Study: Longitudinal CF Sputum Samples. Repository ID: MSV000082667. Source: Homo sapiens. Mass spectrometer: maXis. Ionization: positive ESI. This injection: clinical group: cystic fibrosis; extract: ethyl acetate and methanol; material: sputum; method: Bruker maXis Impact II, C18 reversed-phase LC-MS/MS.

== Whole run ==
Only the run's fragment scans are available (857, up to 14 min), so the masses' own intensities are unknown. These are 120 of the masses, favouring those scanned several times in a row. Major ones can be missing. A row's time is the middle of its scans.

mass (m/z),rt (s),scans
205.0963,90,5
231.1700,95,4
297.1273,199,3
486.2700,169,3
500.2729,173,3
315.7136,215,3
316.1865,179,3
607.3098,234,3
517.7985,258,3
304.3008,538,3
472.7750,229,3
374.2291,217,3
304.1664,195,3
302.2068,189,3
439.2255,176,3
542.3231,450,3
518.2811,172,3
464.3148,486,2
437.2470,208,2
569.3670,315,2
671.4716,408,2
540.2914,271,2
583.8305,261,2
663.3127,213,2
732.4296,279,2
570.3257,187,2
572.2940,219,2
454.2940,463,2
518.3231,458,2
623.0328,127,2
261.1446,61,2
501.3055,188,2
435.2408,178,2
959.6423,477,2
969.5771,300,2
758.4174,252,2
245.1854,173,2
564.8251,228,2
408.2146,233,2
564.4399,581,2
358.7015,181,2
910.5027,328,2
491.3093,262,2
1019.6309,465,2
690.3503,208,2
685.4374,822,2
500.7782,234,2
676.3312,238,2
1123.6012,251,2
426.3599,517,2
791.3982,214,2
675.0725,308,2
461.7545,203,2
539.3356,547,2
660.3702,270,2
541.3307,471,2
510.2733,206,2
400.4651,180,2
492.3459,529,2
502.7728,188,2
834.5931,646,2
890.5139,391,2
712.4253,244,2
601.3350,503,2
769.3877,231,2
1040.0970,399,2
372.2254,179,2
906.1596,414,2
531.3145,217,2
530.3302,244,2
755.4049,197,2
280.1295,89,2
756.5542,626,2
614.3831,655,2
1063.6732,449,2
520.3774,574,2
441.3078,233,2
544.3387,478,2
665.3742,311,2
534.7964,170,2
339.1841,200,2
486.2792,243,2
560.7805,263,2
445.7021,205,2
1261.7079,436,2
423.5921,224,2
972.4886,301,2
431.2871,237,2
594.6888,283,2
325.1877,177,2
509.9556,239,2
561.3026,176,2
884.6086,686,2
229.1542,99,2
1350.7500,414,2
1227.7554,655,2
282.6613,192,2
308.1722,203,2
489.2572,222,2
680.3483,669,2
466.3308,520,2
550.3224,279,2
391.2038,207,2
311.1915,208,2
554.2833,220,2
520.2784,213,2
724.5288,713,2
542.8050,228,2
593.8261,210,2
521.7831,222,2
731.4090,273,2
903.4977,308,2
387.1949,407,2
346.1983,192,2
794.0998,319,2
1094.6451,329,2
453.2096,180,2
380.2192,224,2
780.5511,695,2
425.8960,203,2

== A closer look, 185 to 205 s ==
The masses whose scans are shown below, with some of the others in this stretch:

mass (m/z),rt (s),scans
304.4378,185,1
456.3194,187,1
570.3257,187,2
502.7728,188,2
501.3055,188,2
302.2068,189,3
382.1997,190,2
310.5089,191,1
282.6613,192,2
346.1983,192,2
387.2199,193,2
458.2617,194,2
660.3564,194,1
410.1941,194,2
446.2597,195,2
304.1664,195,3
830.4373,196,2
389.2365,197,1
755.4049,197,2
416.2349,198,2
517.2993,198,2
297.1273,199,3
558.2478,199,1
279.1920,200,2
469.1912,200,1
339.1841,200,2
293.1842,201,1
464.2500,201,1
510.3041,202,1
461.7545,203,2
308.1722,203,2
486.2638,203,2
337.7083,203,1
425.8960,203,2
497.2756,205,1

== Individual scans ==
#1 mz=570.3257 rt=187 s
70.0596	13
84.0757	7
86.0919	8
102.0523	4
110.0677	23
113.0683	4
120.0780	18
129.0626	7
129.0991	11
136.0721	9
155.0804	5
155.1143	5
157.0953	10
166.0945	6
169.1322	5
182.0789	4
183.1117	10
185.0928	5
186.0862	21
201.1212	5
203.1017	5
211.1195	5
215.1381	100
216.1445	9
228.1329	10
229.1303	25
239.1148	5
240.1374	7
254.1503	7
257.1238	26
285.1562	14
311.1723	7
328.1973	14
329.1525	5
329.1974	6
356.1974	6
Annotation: Tentative composition C25H44N7O8+. This scan alone may not settle the call.
Assigned peaks:
311.1723 C14H23N4O4+
285.1562 C12H21N4O4+
254.1503 C12H20N3O3+
239.1148 C10H15N4O3+
229.1303 C9H17N4O3+
228.1329 C8H16N6O2+•
211.1195 C9H15N4O2+
185.0928 C8H13N2O3+

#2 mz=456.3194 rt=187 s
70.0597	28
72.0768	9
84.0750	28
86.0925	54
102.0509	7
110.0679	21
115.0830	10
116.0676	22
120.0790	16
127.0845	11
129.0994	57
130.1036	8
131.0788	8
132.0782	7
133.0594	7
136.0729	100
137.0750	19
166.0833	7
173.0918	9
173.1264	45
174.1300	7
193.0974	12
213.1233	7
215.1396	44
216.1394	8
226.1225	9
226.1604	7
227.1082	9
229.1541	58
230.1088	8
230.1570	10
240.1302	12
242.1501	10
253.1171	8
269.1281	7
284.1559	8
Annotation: Small ions: 173.0918 C7H13N2O3+.

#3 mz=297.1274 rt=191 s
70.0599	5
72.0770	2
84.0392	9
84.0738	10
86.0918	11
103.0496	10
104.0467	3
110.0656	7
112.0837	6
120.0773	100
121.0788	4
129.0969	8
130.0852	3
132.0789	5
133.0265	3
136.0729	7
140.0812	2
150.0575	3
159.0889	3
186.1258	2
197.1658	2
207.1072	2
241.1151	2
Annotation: Ion C14H21N2O3S+, likely [M+H]+ of C14H20N2O3S; structure open. Likely class: Carboxylic acids and derivatives.
Assigned peaks:
103.0496 C3H7N2O2+

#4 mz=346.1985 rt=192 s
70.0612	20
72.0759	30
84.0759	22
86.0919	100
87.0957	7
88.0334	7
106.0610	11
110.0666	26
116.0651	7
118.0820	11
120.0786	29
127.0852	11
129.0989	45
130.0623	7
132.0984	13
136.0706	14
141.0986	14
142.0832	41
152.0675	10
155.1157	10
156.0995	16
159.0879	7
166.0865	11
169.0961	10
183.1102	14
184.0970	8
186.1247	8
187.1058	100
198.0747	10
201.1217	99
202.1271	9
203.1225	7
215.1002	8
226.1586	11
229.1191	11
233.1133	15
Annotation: Composition C15H28N3O6+; not identified further. This scan alone may not settle the call.

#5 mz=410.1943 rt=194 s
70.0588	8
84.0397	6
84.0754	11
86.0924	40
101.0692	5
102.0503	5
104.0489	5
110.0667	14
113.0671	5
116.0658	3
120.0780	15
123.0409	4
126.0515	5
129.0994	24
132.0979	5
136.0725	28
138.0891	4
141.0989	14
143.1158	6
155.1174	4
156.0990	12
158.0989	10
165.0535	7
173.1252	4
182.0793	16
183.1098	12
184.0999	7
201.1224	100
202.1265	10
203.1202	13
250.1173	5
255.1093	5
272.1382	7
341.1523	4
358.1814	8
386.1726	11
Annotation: Composition C19H28N3O7+; not identified further. This scan alone may not settle the call.

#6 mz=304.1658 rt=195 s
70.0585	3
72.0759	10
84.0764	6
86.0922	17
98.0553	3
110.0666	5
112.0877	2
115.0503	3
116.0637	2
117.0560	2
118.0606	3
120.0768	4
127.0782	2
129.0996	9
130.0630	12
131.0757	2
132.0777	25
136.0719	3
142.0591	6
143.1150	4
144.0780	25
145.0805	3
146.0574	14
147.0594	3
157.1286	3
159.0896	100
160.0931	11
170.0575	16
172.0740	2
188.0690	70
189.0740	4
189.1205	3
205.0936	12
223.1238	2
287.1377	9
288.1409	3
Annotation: [M+H]+ of C16H21N3O3; a weak lead is tryptophylvaline, CC(C)C(NC(=O)C(N)Cc1c[nH]c2ccccc12)C(=O)O or something close to it. Likely class: Carboxylic acids and derivatives. This scan alone may not settle the call.
Assigned peaks:
287.1377 C16H19N2O3+
132.0777 C4H10N3O2+

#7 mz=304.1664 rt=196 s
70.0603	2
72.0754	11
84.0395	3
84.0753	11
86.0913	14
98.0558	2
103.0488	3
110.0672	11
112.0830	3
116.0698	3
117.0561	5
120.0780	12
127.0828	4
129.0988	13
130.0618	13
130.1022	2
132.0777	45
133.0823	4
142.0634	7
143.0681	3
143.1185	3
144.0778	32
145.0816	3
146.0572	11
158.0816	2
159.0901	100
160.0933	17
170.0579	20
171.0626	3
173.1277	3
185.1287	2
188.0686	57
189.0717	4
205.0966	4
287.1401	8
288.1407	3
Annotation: Tentative composition C16H22N3O3+. This scan alone may not settle the call.

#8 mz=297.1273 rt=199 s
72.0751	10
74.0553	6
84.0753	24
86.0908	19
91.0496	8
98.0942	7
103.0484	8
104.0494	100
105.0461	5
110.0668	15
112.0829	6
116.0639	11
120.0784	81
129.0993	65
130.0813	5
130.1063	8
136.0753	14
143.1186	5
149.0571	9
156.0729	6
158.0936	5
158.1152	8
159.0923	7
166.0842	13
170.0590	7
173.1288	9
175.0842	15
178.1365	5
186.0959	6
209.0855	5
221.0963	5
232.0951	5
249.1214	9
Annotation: Ion C14H21N2O3S+, likely [M+H]+ of C14H20N2O3S; structure open. This scan alone may not settle the call.
Assigned peaks:
221.0963 C8H17N2O3S+
173.1288 C8H17N2O2+
159.0923 C10H11N2+
143.1186 C7H15N2O+
104.0494 C7H6N+
91.0496 C2H7N2O2+

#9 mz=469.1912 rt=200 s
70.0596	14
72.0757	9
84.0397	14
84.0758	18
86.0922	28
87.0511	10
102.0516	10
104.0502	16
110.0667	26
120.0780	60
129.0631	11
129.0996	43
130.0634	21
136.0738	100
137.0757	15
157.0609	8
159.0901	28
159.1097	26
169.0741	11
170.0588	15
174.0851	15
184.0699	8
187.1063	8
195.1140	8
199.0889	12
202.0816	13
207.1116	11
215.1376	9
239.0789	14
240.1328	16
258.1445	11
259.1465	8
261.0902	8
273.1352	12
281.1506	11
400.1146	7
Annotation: Small ions: 157.0609 C6H9N2O3+, 104.0502 C7H6N+.

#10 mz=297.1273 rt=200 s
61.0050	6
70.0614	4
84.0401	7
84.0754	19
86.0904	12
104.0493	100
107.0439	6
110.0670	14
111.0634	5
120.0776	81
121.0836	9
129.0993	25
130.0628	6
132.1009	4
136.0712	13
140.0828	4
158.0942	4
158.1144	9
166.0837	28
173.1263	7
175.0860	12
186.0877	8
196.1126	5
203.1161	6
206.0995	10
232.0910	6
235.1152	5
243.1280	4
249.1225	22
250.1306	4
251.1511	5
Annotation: Ion C14H21N2O3S+, likely [M+H]+ of C14H20N2O3S; structure open. This scan alone may not settle the call.
Assigned peaks:
249.1225 C13H17N2O3+
206.0995 C12H16NS+
196.1126 C14H14N+
175.0860 C10H11N2O+
104.0493 C7H6N+

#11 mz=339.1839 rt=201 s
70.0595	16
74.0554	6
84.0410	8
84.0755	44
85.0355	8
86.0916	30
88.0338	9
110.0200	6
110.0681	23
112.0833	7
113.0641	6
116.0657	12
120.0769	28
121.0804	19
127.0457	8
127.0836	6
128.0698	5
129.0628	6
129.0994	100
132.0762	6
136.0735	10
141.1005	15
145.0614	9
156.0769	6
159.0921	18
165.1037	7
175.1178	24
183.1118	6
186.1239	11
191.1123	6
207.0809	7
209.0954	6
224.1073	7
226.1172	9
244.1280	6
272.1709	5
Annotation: Small ions: 159.0921 C10H11N2+, 156.0769 C6H10N3O2+.

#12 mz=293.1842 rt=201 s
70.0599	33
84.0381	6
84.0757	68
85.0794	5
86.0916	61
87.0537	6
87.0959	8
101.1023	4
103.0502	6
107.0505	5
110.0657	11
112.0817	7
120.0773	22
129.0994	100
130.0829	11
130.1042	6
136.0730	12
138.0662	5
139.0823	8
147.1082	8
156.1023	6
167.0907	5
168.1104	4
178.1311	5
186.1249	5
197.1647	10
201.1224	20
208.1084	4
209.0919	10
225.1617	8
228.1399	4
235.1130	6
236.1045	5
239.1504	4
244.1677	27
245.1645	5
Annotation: Small ions: 156.1023 C8H14NO2+, 103.0502 C3H7N2O2+.

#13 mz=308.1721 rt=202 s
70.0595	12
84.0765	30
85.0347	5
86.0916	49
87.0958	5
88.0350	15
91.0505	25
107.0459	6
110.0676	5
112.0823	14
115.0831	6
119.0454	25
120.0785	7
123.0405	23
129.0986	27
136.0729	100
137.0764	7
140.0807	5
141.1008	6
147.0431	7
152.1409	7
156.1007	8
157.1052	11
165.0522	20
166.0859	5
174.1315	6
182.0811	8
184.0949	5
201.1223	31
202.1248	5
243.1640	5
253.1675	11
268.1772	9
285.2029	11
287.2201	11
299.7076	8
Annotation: Tentative composition C14H22N5O3+. The call may need more than this one scan.

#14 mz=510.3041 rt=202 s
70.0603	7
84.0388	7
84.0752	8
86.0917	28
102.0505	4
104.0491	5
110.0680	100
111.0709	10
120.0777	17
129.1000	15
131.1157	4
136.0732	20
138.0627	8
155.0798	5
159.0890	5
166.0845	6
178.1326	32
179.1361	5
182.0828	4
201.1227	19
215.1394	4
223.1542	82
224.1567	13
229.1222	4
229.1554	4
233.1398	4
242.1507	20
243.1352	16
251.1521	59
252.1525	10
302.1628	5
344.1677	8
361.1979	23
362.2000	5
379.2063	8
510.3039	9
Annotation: Ion C23H40N7O6+, likely [M+H]+ of C23H39N7O6; structure open.
Assigned peaks:
510.3039 precursor
361.1979 C17H25N6O3+
344.1677 C12H22N7O5+
251.1521 C14H21NO3+•
242.1507 C11H20N3O3+
233.1398 C12H17N4O+
229.1222 C15H17O2+
223.1542 C10H23O5+
104.0491 C7H6N+

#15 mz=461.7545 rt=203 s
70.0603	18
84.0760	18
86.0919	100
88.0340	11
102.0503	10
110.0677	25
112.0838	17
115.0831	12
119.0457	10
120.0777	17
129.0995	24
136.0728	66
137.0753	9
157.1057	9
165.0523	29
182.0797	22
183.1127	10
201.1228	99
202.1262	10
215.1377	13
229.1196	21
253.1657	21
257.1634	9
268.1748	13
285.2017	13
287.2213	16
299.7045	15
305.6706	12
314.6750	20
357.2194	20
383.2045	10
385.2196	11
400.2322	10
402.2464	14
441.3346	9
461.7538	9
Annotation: Not annotated.

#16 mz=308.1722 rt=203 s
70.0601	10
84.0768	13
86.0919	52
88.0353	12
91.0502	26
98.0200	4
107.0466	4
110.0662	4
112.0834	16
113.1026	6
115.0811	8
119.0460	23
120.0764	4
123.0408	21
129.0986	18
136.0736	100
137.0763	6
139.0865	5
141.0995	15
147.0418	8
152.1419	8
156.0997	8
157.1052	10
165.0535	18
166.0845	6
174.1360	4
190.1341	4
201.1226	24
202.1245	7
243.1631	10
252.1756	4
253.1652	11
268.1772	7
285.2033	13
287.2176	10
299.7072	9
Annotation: Tentative composition C13H26NO7+. The call may need more than this one scan. Much of the strong signal is not assigned to this ion.

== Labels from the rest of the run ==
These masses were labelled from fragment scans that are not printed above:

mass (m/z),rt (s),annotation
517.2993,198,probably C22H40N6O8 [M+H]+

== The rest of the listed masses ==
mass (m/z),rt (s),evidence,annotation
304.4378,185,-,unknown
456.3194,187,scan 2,unknown
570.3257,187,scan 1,tentatively C25H44N7O8+
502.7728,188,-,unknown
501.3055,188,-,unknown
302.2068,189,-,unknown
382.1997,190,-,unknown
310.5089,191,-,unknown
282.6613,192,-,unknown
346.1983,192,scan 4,probably C15H28N3O6+
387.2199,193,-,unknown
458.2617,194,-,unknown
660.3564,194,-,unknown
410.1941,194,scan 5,probably C19H28N3O7+
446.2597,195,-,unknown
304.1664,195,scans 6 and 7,"tentatively tryptophylvaline or an isomer, C16H21N3O3 [M+H]+"
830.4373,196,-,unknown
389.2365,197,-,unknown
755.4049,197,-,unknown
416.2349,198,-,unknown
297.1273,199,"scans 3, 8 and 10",probably C14H20N2O3S [M+H]+
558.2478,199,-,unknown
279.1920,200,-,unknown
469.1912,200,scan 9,unknown
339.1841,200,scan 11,unknown
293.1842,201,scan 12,unknown
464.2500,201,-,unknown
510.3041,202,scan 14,probably C23H39N7O6 [M+H]+
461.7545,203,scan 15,unknown
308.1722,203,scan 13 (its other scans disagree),tentatively C14H22N5O3+
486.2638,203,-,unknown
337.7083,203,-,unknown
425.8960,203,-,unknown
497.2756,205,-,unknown